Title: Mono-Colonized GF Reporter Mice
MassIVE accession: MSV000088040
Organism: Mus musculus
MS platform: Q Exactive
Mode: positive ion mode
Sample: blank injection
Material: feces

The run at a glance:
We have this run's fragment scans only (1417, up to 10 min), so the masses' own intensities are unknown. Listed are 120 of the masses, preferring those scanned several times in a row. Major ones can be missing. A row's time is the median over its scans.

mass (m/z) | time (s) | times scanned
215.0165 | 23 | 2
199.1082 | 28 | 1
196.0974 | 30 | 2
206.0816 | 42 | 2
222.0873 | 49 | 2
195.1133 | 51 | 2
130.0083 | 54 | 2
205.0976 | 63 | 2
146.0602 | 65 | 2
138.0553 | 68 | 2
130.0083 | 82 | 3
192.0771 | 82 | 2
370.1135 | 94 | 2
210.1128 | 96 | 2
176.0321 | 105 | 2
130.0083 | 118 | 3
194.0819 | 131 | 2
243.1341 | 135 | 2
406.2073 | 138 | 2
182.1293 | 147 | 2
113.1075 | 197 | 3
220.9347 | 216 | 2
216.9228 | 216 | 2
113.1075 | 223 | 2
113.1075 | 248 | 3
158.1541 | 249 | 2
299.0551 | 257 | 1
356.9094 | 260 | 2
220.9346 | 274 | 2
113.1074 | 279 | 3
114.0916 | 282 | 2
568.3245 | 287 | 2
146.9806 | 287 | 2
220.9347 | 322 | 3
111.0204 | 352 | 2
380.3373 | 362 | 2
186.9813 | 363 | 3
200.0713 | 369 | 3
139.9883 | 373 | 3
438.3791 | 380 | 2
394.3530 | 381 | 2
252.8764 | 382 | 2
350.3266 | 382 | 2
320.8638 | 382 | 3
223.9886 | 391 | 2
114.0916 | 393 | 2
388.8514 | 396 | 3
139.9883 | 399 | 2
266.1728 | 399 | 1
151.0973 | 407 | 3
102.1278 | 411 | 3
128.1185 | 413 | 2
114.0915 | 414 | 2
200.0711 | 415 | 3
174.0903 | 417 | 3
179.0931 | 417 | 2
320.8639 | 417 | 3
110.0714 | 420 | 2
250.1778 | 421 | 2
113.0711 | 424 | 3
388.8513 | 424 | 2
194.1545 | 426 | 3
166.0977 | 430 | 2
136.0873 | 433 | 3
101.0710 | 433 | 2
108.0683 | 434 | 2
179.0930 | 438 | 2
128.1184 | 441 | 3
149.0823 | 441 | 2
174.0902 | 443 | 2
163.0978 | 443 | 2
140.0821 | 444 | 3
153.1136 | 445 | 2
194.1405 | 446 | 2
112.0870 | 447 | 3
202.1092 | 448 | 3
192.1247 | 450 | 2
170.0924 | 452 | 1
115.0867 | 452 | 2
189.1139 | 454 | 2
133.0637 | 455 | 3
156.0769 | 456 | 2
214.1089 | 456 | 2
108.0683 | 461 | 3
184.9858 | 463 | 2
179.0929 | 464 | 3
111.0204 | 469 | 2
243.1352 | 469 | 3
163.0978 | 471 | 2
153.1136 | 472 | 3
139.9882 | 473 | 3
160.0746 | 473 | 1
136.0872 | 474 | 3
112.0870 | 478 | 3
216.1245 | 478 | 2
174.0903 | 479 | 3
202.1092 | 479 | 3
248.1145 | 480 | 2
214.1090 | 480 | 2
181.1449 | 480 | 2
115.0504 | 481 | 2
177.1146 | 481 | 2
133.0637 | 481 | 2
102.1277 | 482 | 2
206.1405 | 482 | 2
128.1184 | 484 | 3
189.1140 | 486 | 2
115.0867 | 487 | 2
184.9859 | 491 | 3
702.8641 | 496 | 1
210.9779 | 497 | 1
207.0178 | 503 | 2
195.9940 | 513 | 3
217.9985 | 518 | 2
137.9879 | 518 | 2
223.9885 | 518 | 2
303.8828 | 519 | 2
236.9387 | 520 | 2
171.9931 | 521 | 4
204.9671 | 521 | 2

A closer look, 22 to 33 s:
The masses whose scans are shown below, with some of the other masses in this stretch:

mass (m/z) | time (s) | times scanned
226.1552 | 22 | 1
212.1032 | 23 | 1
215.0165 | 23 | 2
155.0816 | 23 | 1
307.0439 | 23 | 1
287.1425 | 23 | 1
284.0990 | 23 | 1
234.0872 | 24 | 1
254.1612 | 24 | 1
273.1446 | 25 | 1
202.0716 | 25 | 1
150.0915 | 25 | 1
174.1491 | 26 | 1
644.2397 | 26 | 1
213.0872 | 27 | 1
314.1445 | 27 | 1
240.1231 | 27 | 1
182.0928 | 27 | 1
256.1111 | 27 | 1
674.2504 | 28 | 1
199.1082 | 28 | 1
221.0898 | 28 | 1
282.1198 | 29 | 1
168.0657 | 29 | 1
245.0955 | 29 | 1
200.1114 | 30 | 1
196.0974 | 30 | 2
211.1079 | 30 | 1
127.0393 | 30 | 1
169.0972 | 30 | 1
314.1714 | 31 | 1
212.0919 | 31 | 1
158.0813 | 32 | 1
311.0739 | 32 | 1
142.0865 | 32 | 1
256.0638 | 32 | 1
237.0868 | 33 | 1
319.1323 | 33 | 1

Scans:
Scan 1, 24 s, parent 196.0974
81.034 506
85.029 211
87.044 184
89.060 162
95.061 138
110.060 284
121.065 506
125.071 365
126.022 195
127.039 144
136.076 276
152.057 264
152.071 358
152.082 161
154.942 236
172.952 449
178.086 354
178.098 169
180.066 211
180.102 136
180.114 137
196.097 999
Ion C10H14NO3+, likely [M+H]+ of C10H13NO3; structure open. (p = 0.79).
Annotated peaks:
  81.034 = C5H5O+
  85.029 = C4H5O2+
  87.044 = C4H7O2+
  89.060 = C4H9O2+
  110.060 = C6H8NO+
  121.065 = C8H9O+
  127.039 = C6H7O3+
  136.076 = C8H10NO+
  152.071 = C8H10NO2+
  178.086 = C10H12NO2+
  180.066 = C9H10NO3+
  196.097 = C10H14NO3+ (precursor)

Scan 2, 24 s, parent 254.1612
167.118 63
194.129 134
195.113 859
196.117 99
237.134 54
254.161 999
[M+H]+ of C11H19N5O2; a weak lead is Verpacamide A, NC(N)=NCCCC1NC(=O)C2CCCN2C1=O or something close to it. (p = 0.60). Likely class: Carboxylic acids and derivatives.
Annotated peaks:
  167.118 = C9H15N2O+
  194.129 = C10H16N3O+
  195.113 = C10H15N2O2+
  237.134 = C11H17N4O2+
  254.161 = C11H20N5O2+ (precursor)

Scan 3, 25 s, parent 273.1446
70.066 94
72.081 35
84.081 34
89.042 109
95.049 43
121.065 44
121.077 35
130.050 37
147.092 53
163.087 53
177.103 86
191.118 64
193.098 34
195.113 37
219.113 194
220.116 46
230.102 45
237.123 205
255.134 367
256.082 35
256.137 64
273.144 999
Ion C12H21N2O5+, likely [M+H]+ of C12H20N2O5; structure open. (p = 0.94). Likely class: Diazines.
Annotated peaks:
  70.066 = C4H8N+
  72.081 = C4H10N+
  84.081 = C5H10N+
  95.049 = C6H7O+
  121.065 = C8H9O+
  121.077 = C7H9N2+
  130.050 = C5H8NO3+
  147.092 = C9H11N2+
  163.087 = C9H11N2O+
  177.103 = C10H13N2O+
  191.118 = C11H15N2O+
  193.098 = C10H13N2O2+
  195.113 = C10H15N2O2+
  219.113 = C12H15N2O2+
  230.102 = C10H16NO5+
  237.123 = C12H17N2O3+
  255.134 = C12H19N2O4+
  273.144 = C12H21N2O5+ (precursor)
Chance of each structure for C12H20N2O5 [M+H]+:
  4-[5-(3,4-dihydroxybutyl)pyrazin-2-yl]butane-1,2,3-triol, OCC(O)CCc1cnc(CC(O)C(O)CO)cn1: 0.22
  1-[6-(4-hydroxybutyl)pyrazin-2-yl]butane-1,2,3,4-tetrol, OCCCCc1cncc(C(O)C(O)C(O)CO)n1: 0.06
  4-[6-(2,3-dihydroxybutyl)pyrazin-2-yl]butane-1,2,3-triol, CC(O)C(O)Cc1cncc(CC(O)C(O)CO)n1: 0.04
  4-[5-(2,3-dihydroxybutyl)pyrazin-2-yl]butane-1,2,3-triol, CC(O)C(O)Cc1cnc(CC(O)C(O)CO)cn1: 0.03
  other: 0.65

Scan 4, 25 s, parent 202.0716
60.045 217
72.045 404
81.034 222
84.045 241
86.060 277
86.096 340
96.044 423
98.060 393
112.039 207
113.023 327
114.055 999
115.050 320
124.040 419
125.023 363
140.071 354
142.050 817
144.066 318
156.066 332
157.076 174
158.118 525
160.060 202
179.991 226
The ion is C8H12NO5+. (p = 1.00).
Annotated peaks:
  60.045 = C2H6NO+
  72.045 = C3H6NO+
  81.034 = C5H5O+
  84.045 = C4H6NO+
  86.060 = C4H8NO+
  86.096 = C5H12N+
  96.044 = C5H6NO+
  98.060 = C5H8NO+
  112.039 = C5H6NO2+
  113.023 = C5H5O3+
  114.055 = C5H8NO2+
  124.040 = C6H6NO2+
  125.023 = C6H5O3+
  140.071 = C7H10NO2+
  142.050 = C6H8NO3+
  144.066 = C6H10NO3+
  156.066 = C7H10NO3+
  160.060 = C6H10NO4+
Chance of each structure:
  CC(=O)NC1C(=O)OC(CO)C(O)C1O as [M+H-H2O]+: 0.19
  CC(=O)NC1C2OCC(O2)C2OC12O as [M+H]+: 0.05
  other: 0.76

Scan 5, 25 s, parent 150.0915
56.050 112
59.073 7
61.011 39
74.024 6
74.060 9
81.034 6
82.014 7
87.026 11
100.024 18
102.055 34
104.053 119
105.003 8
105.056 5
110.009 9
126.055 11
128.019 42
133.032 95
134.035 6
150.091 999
Small ions: 56.050 C3H6N+.

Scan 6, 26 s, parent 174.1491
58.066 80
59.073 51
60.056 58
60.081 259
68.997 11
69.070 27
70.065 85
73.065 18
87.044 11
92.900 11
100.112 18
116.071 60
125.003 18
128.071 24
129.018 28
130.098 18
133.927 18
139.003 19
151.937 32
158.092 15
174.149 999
The ion is C9H20NO2+. (p = 0.99).
Annotated peaks:
  58.066 = C3H8N+
  60.081 = C3H10N+
  69.070 = C5H9+
  70.065 = C4H8N+
  73.065 = C4H9O+
  87.044 = C4H7O2+
  100.112 = C6H14N+
  116.071 = C5H10NO2+
  174.149 = C9H20NO2+ (precursor)

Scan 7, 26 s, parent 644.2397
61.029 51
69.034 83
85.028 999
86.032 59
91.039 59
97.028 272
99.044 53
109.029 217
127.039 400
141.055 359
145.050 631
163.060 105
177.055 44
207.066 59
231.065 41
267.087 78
The ion is C25H42NO18+. (p = 1.00).
Annotated peaks:
  61.029 = C2H5O2+
  69.034 = C4H5O+
  85.028 = C4H5O2+
  91.039 = C3H7O3+
  97.028 = C5H5O2+
  99.044 = C5H7O2+
  109.029 = C6H5O2+
  127.039 = C6H7O3+
  141.055 = C7H9O3+
  145.050 = C6H9O4+
  163.060 = C6H11O5+
  177.055 = C10H9O3+
  207.066 = C11H11O4+
  231.065 = C13H11O4+
  267.087 = C13H15O6+

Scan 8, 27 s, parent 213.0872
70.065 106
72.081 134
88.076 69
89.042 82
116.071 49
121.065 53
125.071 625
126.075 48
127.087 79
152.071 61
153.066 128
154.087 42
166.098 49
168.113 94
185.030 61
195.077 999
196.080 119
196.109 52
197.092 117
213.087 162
Ion C9H13N2O4+, likely [M+H]+ of C9H12N2O4; structure open. (p = 0.89).
Annotated peaks:
  70.065 = C4H8N+
  72.081 = C4H10N+
  88.076 = C4H10NO+
  116.071 = C5H10NO2+
  121.065 = C8H9O+
  125.071 = C6H9N2O+
  127.087 = C6H11N2O+
  152.071 = C8H10NO2+
  153.066 = C7H9N2O2+
  154.087 = C8H12NO2+
  195.077 = C9H11N2O3+
  213.087 = C9H13N2O4+ (precursor)
Chance of each structure for C9H12N2O4 [M+H]+:
  O=C(O)CC1NC(=O)C2CCCN2C1=O: 0.12
  other: 0.88

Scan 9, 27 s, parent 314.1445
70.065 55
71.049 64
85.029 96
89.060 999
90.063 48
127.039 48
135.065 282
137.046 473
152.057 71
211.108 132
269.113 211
Ion C11H24NO9+, likely [M+NH4]+ of C11H20O9; structure open. A better scan would help confirm this. (p = 0.90).
Annotated peaks:
  71.049 = C4H7O+
  85.029 = C4H5O2+
  89.060 = C4H9O2+
  127.039 = C6H7O3+
  135.065 = C5H11O4+

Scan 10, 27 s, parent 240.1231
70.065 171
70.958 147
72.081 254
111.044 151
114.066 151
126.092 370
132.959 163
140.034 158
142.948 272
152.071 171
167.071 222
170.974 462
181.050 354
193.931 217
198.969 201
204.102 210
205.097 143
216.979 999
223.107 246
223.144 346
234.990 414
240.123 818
The ion is C12H18NO4+. A better scan would help confirm this.

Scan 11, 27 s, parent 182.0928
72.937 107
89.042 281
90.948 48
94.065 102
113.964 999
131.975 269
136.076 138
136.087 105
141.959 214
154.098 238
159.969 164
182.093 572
Ion formula probably C8H12N3O2+. The call may need more than this one scan. Some main peaks are unassigned, so the spectrum may be mixed.

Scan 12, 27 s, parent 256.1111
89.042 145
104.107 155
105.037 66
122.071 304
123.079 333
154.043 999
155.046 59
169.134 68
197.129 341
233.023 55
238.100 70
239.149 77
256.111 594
Candidate ion formulas, none certain: C11H18N3O2S+ 0.72. The first would be C11H17N3O2S as [M+H]+. Assuming C11H18N3O2S+: fragments: 197.129 C10H17N2O2+, 169.134 C9H17N2O+, 154.043 C6H8N3S+, 122.071 C6H8N3+, 105.037 C4H9OS+, 104.107 C5H14NO+, 89.042 C4H9S+.

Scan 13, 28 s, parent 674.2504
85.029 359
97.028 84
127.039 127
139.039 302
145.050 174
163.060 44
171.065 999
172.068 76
Ion C26H44NO19+, likely [M+NH4]+ of C26H40O19; structure open. (p = 0.99).
Annotated peaks:
  85.029 = C4H5O2+
  97.028 = C5H5O2+
  127.039 = C6H7O3+
  139.039 = C7H7O3+
  145.050 = C6H9O4+
  163.060 = C6H11O5+
  171.065 = C8H11O4+

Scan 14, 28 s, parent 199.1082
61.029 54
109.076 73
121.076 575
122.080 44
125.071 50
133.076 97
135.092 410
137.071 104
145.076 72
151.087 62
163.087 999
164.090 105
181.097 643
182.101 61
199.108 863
Ion C9H15N2O3+, likely [M+H]+ of C9H14N2O3; structure open. (p = 0.99). Likely class: Diazines.
Annotated peaks:
  61.029 = C2H5O2+
  109.076 = C6H9N2+
  121.076 = C7H9N2+
  125.071 = C6H9N2O+
  133.076 = C8H9N2+
  135.092 = C8H11N2+
  137.071 = C7H9N2O+
  145.076 = C9H9N2+
  151.087 = C8H11N2O+
  163.087 = C9H11N2O+
  181.097 = C9H13N2O2+
  199.108 = C9H15N2O3+ (precursor)
Chance of each structure for C9H14N2O3 [M+H]+:
  2-Methyl-3-(2',3',4'-trihydroxybutyl)pyrazine, Cc1nccnc1CC(O)C(O)CO: 0.26
  4-(6-methylpyrazin-2-yl)butane-1,2,3-triol, Cc1cncc(CC(O)C(O)CO)n1: 0.22
  other: 0.52

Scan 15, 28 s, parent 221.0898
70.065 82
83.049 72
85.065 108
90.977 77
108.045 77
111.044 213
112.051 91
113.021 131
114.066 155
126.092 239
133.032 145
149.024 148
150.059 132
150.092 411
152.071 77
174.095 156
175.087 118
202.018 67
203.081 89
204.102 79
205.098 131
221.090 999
Elutes with scan 14, and together they fit one molecule, C9H14N2O3, as [M+H]+ there and [M+Na]+ here. The ion is then C9H14N2NaO3+.
Annotated peaks:
  70.065 = C4H8N+
  83.049 = C5H7O+
  85.065 = C5H9O+
  108.045 = C6H6NO+
  111.044 = C6H7O2+
  113.021 = C3H6NaO3+
  126.092 = C7H12NO+
  150.092 = C9H12NO+
  152.071 = C8H10NO2+
  221.090 = C9H14N2NaO3+ (precursor)

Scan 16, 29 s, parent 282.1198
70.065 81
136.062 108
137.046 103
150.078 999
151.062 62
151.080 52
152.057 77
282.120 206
The ion is C11H16N5O4+. (p = 1.00). Likely class: Purine nucleosides.
Annotated peaks:
  70.065 = C4H8N+
  136.062 = C5H6N5+
  137.046 = C5H5N4O+
  150.078 = C6H8N5+
  151.062 = C6H7N4O+
  152.057 = C5H6N5O+
  282.120 = C11H16N5O4+ (precursor)

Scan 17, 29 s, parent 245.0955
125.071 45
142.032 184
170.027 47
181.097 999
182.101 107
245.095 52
The ion is C10H17N2O3S+. (p = 0.93). Likely class: Carboxylic acids and derivatives.
Annotated peaks:
  125.071 = C6H9N2O+
  142.032 = C6H8NOS+
  170.027 = C7H8NO2S+
  181.097 = C9H13N2O2+
  245.095 = C10H17N2O3S+ (precursor)
Chance of each structure for C10H16N2O3S [M+H]+:
  Cyclo(L-Pro-OMet), C[S+]([O-])CCC1NC(=O)C2CCCN2C1=O: 0.10
  other: 0.90

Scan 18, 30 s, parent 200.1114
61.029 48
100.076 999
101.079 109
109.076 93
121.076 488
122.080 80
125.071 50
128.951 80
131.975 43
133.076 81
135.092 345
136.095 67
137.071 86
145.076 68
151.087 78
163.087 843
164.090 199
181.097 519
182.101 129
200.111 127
Ion C9H15N2O3+, likely [M+H]+ of C9H14N2O3; structure open. (p = 0.88) Likely class: Diazines. The selected precursor is its M+1 isotope peak.

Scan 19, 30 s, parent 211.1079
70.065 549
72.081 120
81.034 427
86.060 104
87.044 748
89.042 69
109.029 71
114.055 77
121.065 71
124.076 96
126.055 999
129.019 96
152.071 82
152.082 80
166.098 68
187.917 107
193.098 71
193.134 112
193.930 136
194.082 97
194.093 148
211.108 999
The ion is C10H15N2O3+. (p = 0.98).
Annotated peaks:
  70.065 = C4H8N+
  72.081 = C4H10N+
  81.034 = C5H5O+
  86.060 = C4H8NO+
  87.044 = C4H7O2+
  109.029 = C6H5O2+
  114.055 = C5H8NO2+
  121.065 = C8H9O+
  124.076 = C7H10NO+
  126.055 = C6H8NO2+
  152.071 = C8H10NO2+
  193.098 = C10H13N2O2+
  194.082 = C10H12NO3+
  211.108 = C10H15N2O3+ (precursor)

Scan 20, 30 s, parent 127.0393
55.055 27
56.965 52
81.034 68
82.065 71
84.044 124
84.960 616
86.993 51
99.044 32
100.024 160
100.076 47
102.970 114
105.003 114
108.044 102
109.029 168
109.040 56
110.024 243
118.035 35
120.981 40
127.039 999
Ion formula probably C6H7O3+.

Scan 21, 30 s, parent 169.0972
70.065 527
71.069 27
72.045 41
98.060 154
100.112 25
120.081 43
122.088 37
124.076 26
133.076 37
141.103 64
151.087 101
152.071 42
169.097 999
Tentatively Cyclo(-Ala-Pro), CC1N=C(O)C2CCCN2C1=O (C8H12N2O2, [M+H]+). (p = 0.69). Likely class: Carboxylic acids and derivatives.
Annotated peaks:
  70.065 = C4H8N+
  72.045 = C3H6NO+
  98.060 = C5H8NO+
  124.076 = C7H10NO+
  133.076 = C8H9N2+
  141.103 = C7H13N2O+
  151.087 = C8H11N2O+
  152.071 = C8H10NO2+
  169.097 = C8H13N2O2+ (precursor)
Chance of each structure for C8H12N2O2 [M+H]+:
  Cyclo(-Ala-Pro), CC1N=C(O)C2CCCN2C1=O: 0.69
  other: 0.31

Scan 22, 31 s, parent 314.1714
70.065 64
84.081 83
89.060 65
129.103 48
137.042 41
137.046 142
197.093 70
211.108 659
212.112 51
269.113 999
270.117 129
Ion formula probably C14H24N3O5+. (p = 0.66).
Annotated peaks:
  70.065 = C4H8N+
  84.081 = C5H10N+
  89.060 = C4H9O2+
  129.103 = C6H13N2O+
  197.093 = C9H13N2O3+
  211.108 = C10H15N2O3+
  269.113 = C12H17N2O5+

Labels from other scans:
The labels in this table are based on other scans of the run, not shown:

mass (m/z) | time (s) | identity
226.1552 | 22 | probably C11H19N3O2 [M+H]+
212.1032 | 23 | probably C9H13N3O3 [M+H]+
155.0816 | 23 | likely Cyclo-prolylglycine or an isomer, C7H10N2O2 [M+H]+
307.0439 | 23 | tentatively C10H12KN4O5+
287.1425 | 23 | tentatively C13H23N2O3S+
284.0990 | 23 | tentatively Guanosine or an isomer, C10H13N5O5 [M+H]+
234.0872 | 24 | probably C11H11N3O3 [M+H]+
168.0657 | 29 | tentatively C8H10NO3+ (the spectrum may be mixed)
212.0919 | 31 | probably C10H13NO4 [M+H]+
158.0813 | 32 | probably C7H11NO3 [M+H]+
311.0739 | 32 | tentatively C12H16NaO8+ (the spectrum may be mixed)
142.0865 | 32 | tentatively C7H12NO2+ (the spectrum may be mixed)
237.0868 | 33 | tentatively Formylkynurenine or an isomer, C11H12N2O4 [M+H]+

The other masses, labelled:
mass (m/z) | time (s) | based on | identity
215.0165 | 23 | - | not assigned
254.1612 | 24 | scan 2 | tentatively Verpacamide A or an isomer, C11H19N5O2 [M+H]+
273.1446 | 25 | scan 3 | probably C12H20N2O5 [M+H]+
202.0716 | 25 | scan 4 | C8H12NO5+
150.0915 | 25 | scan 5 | not assigned
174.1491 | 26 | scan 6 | C9H20NO2+
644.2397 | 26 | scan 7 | C25H42NO18+
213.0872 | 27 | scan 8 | probably C9H12N2O4 [M+H]+
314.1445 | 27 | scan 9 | probably C11H20O9 [M+NH4]+
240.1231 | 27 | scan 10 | probably C12H18NO4+
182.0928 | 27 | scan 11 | tentatively C8H12N3O2+ (the spectrum may be mixed)
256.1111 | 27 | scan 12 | not assigned
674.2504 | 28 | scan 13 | probably C26H40O19 [M+NH4]+
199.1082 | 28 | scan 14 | probably C9H14N2O3 [M+H]+
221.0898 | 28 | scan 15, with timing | probably [M+Na]+ of the molecule that gives 199.1082 (C9H14N2O3)
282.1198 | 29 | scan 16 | C11H16N5O4+
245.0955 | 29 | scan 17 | C10H17N2O3S+
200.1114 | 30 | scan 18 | perhaps an isotope peak of C9H15N2O3+
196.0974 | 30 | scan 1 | probably C10H13NO3 [M+H]+
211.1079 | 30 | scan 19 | C10H15N2O3+
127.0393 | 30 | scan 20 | tentatively C6H7O3+
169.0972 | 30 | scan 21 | tentatively Cyclo(-Ala-Pro), C8H12N2O2 [M+H]+
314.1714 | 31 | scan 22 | tentatively C14H24N3O5+
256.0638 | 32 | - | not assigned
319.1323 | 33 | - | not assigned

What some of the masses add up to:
- At 28 s, 2 masses probably come from one molecule, C9H14N2O3: 199.1082 [M+H]+ and 221.0898 [M+Na]+.